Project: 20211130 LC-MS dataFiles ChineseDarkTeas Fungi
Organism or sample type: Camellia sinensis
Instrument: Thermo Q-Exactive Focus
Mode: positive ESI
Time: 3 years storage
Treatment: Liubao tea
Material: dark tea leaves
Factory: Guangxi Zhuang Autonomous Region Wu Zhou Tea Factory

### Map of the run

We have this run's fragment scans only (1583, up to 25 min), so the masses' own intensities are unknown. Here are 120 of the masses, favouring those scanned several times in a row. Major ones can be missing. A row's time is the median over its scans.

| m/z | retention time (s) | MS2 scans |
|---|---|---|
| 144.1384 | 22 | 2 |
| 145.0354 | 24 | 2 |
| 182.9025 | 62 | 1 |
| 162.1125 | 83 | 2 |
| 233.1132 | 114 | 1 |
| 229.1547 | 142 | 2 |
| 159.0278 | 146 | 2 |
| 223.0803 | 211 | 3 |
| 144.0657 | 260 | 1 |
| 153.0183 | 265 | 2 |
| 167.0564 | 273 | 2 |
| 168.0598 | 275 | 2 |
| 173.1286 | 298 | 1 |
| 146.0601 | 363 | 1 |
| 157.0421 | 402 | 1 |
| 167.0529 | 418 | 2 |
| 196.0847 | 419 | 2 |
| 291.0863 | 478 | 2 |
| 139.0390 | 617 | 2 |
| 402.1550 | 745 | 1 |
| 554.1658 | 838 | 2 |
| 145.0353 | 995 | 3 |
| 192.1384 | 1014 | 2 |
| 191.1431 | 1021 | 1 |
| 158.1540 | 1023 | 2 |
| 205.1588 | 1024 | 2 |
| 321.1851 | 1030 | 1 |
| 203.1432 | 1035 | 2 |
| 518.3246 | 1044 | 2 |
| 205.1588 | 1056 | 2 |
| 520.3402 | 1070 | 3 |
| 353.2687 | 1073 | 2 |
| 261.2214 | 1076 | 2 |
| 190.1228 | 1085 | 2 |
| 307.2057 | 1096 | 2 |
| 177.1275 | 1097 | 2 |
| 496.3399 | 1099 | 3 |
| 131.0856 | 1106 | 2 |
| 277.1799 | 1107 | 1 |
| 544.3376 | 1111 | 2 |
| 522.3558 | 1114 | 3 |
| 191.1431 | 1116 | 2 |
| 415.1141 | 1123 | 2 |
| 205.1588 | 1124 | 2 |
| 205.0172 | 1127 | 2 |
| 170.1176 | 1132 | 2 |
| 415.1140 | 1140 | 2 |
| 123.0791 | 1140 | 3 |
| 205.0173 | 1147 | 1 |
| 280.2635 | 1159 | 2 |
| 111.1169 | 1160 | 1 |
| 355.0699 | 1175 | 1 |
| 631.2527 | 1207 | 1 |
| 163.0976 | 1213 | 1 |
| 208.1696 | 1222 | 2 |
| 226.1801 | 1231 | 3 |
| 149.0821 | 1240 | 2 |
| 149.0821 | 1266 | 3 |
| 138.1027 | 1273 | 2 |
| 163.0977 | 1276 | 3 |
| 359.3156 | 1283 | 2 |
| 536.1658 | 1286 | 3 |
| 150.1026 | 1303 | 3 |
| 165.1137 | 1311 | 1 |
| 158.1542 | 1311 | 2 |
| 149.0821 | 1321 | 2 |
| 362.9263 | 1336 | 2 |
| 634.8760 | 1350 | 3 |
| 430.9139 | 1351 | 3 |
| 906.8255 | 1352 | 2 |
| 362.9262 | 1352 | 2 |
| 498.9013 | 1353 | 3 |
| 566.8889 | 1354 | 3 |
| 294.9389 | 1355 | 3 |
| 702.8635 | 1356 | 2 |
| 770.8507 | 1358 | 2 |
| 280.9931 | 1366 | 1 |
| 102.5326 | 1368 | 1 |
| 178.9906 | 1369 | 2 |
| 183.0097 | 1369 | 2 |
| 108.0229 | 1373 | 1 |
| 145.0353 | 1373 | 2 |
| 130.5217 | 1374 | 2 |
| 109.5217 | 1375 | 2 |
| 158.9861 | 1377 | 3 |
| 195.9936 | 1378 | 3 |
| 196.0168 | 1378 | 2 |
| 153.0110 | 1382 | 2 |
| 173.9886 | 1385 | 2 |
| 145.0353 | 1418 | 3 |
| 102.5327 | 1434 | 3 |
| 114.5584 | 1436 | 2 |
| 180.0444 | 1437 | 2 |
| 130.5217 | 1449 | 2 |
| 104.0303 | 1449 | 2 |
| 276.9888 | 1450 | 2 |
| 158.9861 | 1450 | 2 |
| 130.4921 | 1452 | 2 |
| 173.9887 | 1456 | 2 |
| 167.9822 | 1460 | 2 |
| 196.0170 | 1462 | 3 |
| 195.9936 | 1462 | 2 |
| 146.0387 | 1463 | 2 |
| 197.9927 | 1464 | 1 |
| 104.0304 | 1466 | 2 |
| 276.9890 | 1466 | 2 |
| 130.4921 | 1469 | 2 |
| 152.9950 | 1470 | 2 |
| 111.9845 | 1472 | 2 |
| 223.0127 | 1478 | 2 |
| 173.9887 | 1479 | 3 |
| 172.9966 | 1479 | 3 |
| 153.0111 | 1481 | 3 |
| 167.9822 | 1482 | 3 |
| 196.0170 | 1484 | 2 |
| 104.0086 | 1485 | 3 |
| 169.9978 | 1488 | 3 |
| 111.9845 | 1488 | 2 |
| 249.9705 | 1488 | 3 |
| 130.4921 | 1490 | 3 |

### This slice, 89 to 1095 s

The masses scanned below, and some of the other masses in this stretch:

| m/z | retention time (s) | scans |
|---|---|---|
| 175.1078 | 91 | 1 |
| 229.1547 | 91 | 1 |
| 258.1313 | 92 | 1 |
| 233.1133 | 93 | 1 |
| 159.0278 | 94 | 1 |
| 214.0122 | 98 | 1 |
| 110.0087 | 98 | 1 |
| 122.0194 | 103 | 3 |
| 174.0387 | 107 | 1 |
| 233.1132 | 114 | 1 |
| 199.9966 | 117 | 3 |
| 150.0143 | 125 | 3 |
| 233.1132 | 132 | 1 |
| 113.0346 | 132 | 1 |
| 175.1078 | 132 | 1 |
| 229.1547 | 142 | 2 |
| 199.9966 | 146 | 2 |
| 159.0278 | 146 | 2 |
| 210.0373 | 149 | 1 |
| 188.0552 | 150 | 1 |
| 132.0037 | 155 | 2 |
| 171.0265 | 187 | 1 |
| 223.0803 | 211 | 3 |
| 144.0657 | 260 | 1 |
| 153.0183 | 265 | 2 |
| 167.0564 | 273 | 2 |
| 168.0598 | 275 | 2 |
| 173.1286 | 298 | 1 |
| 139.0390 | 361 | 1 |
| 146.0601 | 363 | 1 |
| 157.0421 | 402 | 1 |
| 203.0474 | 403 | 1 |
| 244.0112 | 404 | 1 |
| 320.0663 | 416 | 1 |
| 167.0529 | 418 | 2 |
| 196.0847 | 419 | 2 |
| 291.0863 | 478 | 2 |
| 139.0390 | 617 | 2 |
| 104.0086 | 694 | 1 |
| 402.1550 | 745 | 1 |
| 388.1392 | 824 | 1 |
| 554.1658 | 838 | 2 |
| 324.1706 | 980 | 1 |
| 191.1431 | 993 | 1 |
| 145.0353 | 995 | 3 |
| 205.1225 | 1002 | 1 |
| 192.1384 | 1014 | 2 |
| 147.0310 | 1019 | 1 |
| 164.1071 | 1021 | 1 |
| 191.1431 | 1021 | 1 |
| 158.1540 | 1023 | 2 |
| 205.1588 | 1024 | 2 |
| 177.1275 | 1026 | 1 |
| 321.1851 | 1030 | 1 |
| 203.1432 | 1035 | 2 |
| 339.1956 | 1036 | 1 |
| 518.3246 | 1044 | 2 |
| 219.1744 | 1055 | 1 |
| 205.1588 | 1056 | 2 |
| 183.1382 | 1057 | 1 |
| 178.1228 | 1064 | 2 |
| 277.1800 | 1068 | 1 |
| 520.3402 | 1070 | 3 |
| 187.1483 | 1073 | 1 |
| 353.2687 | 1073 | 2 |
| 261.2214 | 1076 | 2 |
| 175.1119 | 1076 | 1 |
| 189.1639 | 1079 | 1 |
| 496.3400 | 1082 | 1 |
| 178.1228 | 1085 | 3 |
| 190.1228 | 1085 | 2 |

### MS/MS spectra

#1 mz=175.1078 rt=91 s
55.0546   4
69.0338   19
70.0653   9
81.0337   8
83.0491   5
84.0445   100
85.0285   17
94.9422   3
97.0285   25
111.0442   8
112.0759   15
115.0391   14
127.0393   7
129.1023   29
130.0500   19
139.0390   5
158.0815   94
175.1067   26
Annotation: Losses from the precursor: NH3 to 158.0815, C2H7N to 130.0500, CH2O2 to 129.1023, C3H9NO2 to 84.0445. Assigned product ions: 158.0815 C7H12NO3+, 130.0500 C5H8NO3+, 129.1023 C6H13N2O+, 97.0285 C5H5O2+, 84.0445 C4H6NO+, 69.0338 C4H5O+. [M+H]+ of C7H14N2O3, probably Theanine, CCNC(=O)CCC(N)C(=O)O. Confidence 0.85. Class: Carboxylic acids and derivatives.
Ranked candidates for C7H14N2O3 [M+H]+:
- Theanine, CCNC(=O)CCC(N)C(=O)O (0.85)
- other (0.15)

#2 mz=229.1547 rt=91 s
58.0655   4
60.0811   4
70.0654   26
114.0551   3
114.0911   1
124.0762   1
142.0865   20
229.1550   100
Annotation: Fragments: 142.0865 C7H12NO2+, 124.0762 C7H10NO+, 114.0551 C5H8NO2+, 70.0654 C4H8N+, 60.0811 C3H10N+, 58.0655 C3H8N+. Tentatively Tmap, CC(C(=O)N1CCCC1C(=O)[O-])[N+](C)(C)C or a related isomer (C11H21N2O3, [M]+). Confidence 0.51. Class: Carboxylic acids and derivatives.
Ranked candidates for C11H20N2O3 [M]+:
- Tmap, CC(C(=O)N1CCCC1C(=O)[O-])[N+](C)(C)C (0.45)
- other (0.55)

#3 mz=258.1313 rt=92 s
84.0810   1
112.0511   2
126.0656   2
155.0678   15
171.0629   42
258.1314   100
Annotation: The ion is C10H21NNaO5+. A better scan would help confirm this. Confidence 0.91.

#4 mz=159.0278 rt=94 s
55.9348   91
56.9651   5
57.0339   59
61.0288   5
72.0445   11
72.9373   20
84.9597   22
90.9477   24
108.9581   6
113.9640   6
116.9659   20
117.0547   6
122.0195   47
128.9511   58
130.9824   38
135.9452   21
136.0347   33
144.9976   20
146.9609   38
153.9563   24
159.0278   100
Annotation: Likely inorganic or metal-containing ion. Confidence 0.80.

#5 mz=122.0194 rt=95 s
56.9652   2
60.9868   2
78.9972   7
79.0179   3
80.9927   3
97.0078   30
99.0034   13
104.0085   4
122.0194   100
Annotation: Losses from the precursor: H2O to 104.0085.

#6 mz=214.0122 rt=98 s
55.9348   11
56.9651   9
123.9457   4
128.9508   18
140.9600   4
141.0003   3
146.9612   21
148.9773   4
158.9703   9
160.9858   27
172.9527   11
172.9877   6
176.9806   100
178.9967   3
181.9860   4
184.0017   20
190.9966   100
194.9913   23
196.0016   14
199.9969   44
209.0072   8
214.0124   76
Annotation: Likely inorganic or metal-containing ion. Confidence 0.80.

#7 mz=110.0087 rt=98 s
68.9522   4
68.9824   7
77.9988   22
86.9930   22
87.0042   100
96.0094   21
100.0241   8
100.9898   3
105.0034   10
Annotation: Likely magnesium adduct ion: MgC3H4NO2+. Confidence 0.67.

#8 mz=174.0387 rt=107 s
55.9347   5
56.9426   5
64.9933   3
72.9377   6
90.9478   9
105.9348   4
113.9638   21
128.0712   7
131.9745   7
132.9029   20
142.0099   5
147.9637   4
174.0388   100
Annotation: Best ion formula, uncertain: C5H5N5NaO+. This ion alone may not settle the call.

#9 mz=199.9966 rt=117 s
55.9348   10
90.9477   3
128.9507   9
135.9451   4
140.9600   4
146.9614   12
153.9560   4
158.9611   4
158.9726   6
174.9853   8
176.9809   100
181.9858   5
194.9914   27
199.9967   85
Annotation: Likely inorganic or metal-containing ion. Confidence 0.80.

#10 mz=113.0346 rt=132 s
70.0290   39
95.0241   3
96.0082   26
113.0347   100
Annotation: Losses from the precursor: NH3 to 96.0082, HNCO to 70.0290. Fragments: 96.0082 C4H2NO2+, 95.0241 C4H3N2O+, 70.0290 C3H4NO+. [M+H]+ of C4H4N2O2; probably Uracil, O=c1cc[nH]c(=O)[nH]1 or a near isomer. Confidence 0.81. Class: Diazines.
Ranked candidates for C4H4N2O2 [M+H]+:
- Uracil, O=c1cc[nH]c(=O)[nH]1 (0.49)
- other (0.51)

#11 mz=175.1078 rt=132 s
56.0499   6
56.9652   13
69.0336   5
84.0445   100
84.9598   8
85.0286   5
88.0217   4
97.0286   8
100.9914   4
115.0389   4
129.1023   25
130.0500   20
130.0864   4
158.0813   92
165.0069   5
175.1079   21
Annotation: Losses from the precursor: NH3 to 158.0813, C2H7N to 130.0500, CH2O2 to 129.1023, C3H9NO2 to 84.0445. Fragments: 158.0813 C7H12NO3+, 130.0500 C5H8NO3+, 129.1023 C6H13N2O+, 97.0286 C5H5O2+, 84.0445 C4H6NO+, 56.0499 C3H6N+. [M+H]+ of C7H14N2O3, probably Theanine, CCNC(=O)CCC(N)C(=O)O. Confidence 0.87. Class: Carboxylic acids and derivatives.
Ranked candidates for C7H14N2O3 [M+H]+:
- Theanine, CCNC(=O)CCC(N)C(=O)O (0.87)
- other (0.13)

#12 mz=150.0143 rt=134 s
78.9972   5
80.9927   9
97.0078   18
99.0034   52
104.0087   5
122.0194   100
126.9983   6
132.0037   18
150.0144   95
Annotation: Losses from the precursor: H2O to 132.0037, CO to 122.0194.

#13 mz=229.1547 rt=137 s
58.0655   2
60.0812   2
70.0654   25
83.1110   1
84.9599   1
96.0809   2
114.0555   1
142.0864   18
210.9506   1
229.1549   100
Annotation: Fragments: 142.0864 C7H12NO2+, 70.0654 C4H8N+. Tentatively Tmap, CC(C(=O)N1CCCC1C(=O)[O-])[N+](C)(C)C or a related isomer (C11H21N2O3, [M]+). Confidence 0.51. Class: Carboxylic acids and derivatives.
Ranked candidates for C11H20N2O3 [M]+:
- Tmap, CC(C(=O)N1CCCC1C(=O)[O-])[N+](C)(C)C (0.40)
- other (0.60)

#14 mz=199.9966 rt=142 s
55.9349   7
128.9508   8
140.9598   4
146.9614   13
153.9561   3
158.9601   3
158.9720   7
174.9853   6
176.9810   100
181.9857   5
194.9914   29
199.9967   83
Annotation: Likely inorganic or metal-containing ion. Confidence 0.80.

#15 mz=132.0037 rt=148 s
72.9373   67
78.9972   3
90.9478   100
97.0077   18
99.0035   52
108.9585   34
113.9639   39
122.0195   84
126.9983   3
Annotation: Likely inorganic or metal-containing ion. Confidence 0.80.

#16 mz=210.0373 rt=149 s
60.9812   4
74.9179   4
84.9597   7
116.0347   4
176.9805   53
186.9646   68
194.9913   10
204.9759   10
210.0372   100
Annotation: The ion is C7H9NNaO5+. This ion alone may not settle the call. Much of the strong signal is not assigned to this ion.

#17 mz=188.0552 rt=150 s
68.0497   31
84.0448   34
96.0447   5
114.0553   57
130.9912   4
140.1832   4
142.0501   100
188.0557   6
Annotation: Losses from the precursor: CH2O2 to 142.0501, C2H2O3 to 114.0553. [M+H]+ of C7H9NO5; best candidate, uncertain: 1-(carboxymethyl)-5-oxopyrrolidine-2-carboxylic acid, O=C(O)CN1C(=O)CCC1C(=O)O. Confidence 0.51. Class: Carboxylic acids and derivatives.
Ranked candidates for C7H9NO5 [M+H]+:
- 1-(carboxymethyl)-5-oxopyrrolidine-2-carboxylic acid, O=C(O)CN1C(=O)CCC1C(=O)O (0.51)
- O=C(O)C(=O)C1CNC(C(=O)O)C1 (in silico) (0.04)
- other (0.45)

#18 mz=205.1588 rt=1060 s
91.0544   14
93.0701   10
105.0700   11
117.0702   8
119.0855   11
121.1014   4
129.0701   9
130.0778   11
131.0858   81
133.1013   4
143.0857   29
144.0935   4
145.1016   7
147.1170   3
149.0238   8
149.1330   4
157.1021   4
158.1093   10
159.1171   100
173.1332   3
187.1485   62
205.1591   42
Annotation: Assigned product ions: 187.1485 C14H19+, 159.1171 C12H15+, 143.0857 C11H11+, 131.0858 C10H11+, 119.0855 C9H11+, 91.0544 C7H7+. The ion is C14H21O+. Confidence 1.00.

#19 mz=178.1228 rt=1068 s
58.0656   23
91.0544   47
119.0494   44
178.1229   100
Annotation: The ion is C11H16NO+. Confidence 1.00.
Ranked candidates for C11H16NO [M]+:
- (3-formylphenyl)methyl-trimethylazanium, C[N+](C)(C)Cc1cccc(C=O)c1 (0.34)
- (2-formylphenyl)methyl-trimethylazanium, C[N+](C)(C)Cc1ccccc1C=O (0.27)
- trimethyl(phenacyl)azanium, C[N+](C)(C)CC(=O)c1ccccc1 (0.16)
- (4-formylphenyl)methyl-trimethylazanium, C[N+](C)(C)Cc1ccc(C=O)cc1 (0.04)
- other (0.19)

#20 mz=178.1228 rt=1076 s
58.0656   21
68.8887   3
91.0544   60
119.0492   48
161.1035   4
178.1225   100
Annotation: Peaks explained: 119.0492 C8H7O+, 91.0544 C7H7+, 58.0656 C3H8N+. Ion C11H16NO+, likely [M+H]+ of C11H15NO; structure open. Confidence 0.95.

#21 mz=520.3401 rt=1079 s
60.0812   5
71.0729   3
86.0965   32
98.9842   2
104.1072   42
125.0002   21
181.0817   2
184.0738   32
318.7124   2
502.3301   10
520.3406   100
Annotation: Assigned product ions: 184.0738 C5H15NO4P+, 104.1072 C5H14NO+, 86.0965 C5H12N+. [M+H]+ of LPC 18:2, C26H50NO7P (rule-based lipid annotation).

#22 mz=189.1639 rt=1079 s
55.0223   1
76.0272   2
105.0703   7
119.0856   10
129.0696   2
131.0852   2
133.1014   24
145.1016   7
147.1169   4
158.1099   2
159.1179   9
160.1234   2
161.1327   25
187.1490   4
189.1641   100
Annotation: Assigned product ions: 161.1327 C12H17+, 133.1014 C10H13+. The ion is C14H21+. Confidence 1.00.
Ranked candidates for C14H22O [M+H-H2O]+:
- 2,6-Di-tert-butylphenol, CC(C)(C)c1cccc(C(C)(C)C)c1O (0.37)
- other (0.63)

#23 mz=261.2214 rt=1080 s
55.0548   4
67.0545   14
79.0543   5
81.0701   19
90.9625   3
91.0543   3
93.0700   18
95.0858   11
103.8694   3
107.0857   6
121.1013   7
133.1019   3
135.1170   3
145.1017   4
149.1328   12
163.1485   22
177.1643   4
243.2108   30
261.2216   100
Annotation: Peaks explained: 243.2108 C18H27+, 163.1485 C12H19+, 149.1328 C11H17+, 93.0700 C7H9+, 81.0701 C6H9+, 67.0545 C5H7+. The ion is C18H29O+. Confidence 1.00.

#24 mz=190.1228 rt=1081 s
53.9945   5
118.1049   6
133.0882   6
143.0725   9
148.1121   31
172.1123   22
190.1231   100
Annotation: Assigned product ions: 172.1123 C12H14N+, 148.1121 C10H14N+. The ion is C12H16NO+. Confidence 0.99.

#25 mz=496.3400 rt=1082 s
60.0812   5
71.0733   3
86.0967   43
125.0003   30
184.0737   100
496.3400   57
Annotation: Assigned product ions: 184.0737 C5H15NO4P+, 125.0003 C2H6O4P+, 86.0967 C5H12N+, 60.0812 C3H10N+. The ion is C24H51NO7P+. Confidence 1.00. Class: Glycerophospholipids.

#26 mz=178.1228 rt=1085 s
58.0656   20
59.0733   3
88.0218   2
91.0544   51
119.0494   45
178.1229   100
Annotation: Assigned ions: 119.0494 C8H7O+, 91.0544 C7H7+, 58.0656 C3H8N+. The ion is C11H16NO+. Confidence 1.00.
Ranked candidates for C11H16NO [M]+:
- (3-formylphenyl)methyl-trimethylazanium, C[N+](C)(C)Cc1cccc(C=O)c1 (0.34)
- (2-formylphenyl)methyl-trimethylazanium, C[N+](C)(C)Cc1ccccc1C=O (0.27)
- trimethyl(phenacyl)azanium, C[N+](C)(C)CC(=O)c1ccccc1 (0.16)
- (4-formylphenyl)methyl-trimethylazanium, C[N+](C)(C)Cc1ccc(C=O)cc1 (0.04)
- other (0.19)

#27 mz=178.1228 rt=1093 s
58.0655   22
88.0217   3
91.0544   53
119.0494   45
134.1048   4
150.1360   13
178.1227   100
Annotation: Assigned ions: 119.0494 C8H7O+, 91.0544 C7H7+. The ion is C11H16NO+. Confidence 1.00.
Ranked candidates for C11H16NO [M]+:
- (3-formylphenyl)methyl-trimethylazanium, C[N+](C)(C)Cc1cccc(C=O)c1 (0.34)
- (2-formylphenyl)methyl-trimethylazanium, C[N+](C)(C)Cc1ccccc1C=O (0.27)
- trimethyl(phenacyl)azanium, C[N+](C)(C)CC(=O)c1ccccc1 (0.16)
- (4-formylphenyl)methyl-trimethylazanium, C[N+](C)(C)Cc1ccc(C=O)cc1 (0.04)
- other (0.19)

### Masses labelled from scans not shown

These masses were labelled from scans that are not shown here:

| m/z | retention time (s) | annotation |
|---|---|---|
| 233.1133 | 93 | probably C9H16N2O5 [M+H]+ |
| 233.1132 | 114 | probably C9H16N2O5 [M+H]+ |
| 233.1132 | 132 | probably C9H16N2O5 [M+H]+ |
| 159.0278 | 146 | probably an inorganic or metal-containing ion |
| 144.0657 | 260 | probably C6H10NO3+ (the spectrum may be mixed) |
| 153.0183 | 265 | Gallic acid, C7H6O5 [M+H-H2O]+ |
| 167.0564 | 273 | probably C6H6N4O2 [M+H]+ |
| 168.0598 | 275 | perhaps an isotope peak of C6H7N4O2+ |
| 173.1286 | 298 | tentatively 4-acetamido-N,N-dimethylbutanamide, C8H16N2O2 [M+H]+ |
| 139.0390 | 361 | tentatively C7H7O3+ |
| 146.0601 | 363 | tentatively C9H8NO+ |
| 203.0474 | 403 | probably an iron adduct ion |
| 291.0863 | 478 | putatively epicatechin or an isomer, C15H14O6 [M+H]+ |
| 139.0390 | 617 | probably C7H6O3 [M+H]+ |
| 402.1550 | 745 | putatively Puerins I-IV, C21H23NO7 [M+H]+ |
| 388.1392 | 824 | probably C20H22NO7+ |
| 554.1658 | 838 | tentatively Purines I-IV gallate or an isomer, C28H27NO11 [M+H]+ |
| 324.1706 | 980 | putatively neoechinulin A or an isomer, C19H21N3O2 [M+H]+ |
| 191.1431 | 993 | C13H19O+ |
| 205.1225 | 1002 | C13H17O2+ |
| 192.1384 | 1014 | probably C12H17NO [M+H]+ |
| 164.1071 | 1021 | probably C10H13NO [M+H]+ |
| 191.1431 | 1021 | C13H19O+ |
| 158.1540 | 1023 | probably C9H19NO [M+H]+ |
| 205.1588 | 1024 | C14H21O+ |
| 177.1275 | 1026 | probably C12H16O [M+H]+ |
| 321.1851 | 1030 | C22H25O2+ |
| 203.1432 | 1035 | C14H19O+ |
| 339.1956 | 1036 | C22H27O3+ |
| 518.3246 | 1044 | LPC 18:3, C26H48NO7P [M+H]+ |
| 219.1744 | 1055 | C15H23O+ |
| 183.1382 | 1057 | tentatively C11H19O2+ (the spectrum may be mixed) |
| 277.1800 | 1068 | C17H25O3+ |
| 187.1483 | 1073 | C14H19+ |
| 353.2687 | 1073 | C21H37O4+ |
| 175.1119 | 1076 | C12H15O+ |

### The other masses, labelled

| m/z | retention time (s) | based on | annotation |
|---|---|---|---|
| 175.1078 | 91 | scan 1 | likely Theanine, C7H14N2O3 [M+H]+ |
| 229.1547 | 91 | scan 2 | tentatively Tmap or an isomer, C11H21N2O3 [M]+ |
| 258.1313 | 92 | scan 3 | probably C10H21NNaO5+ |
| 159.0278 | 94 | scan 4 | probably an inorganic or metal-containing ion |
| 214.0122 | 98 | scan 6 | probably an inorganic or metal-containing ion |
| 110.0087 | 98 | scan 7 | probably a magnesium adduct ion |
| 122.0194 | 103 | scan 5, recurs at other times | not assigned (perhaps background, or a peak's tail) |
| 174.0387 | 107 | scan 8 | tentatively C5H5N5NaO+ |
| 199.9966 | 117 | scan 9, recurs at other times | probably an inorganic or metal-containing ion (perhaps background, or a peak's tail) |
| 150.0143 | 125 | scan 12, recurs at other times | not assigned (perhaps background, or a peak's tail) |
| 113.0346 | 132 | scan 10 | likely Uracil or an isomer, C4H4N2O2 [M+H]+ |
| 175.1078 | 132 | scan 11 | likely Theanine, C7H14N2O3 [M+H]+ |
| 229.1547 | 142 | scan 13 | tentatively Tmap or an isomer, C11H21N2O3 [M]+ |
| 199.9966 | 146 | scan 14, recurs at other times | probably an inorganic or metal-containing ion (perhaps background, or a peak's tail) |
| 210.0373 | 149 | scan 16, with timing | probably [M+Na]+ of the molecule that gives 188.0552 (C7H9NO5) |
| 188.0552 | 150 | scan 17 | tentatively 1-(carboxymethyl)-5-oxopyrrolidine-2-carboxylic acid, C7H9NO5 [M+H]+ |
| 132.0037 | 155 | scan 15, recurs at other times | probably an inorganic or metal-containing ion (perhaps background, or a peak's tail) |
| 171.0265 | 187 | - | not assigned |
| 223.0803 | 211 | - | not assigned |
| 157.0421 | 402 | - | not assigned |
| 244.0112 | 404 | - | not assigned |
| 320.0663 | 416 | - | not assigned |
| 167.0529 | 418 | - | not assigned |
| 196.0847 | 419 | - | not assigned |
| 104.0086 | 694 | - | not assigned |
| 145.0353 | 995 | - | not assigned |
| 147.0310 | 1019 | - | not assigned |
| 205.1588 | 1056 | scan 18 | C14H21O+ |
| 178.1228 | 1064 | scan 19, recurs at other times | C11H16NO+ (perhaps background, or a peak's tail) |
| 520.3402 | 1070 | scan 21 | LPC 18:2, C26H50NO7P [M+H]+ |
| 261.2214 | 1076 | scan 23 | C18H29O+ |
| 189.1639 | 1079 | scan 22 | C14H21+ |
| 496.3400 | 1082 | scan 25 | C24H51NO7P+ |
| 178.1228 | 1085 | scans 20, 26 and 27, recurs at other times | probably C11H15NO [M+H]+ (perhaps background, or a peak's tail) |
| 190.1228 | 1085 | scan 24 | C12H16NO+ |

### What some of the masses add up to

- At 150 s, 2 masses probably come from one molecule, tentatively 1-(carboxymethyl)-5-oxopyrrolidine-2-carboxylic acid (C7H9NO5): 188.0552 [M+H]+ and 210.0373 [M+Na]+.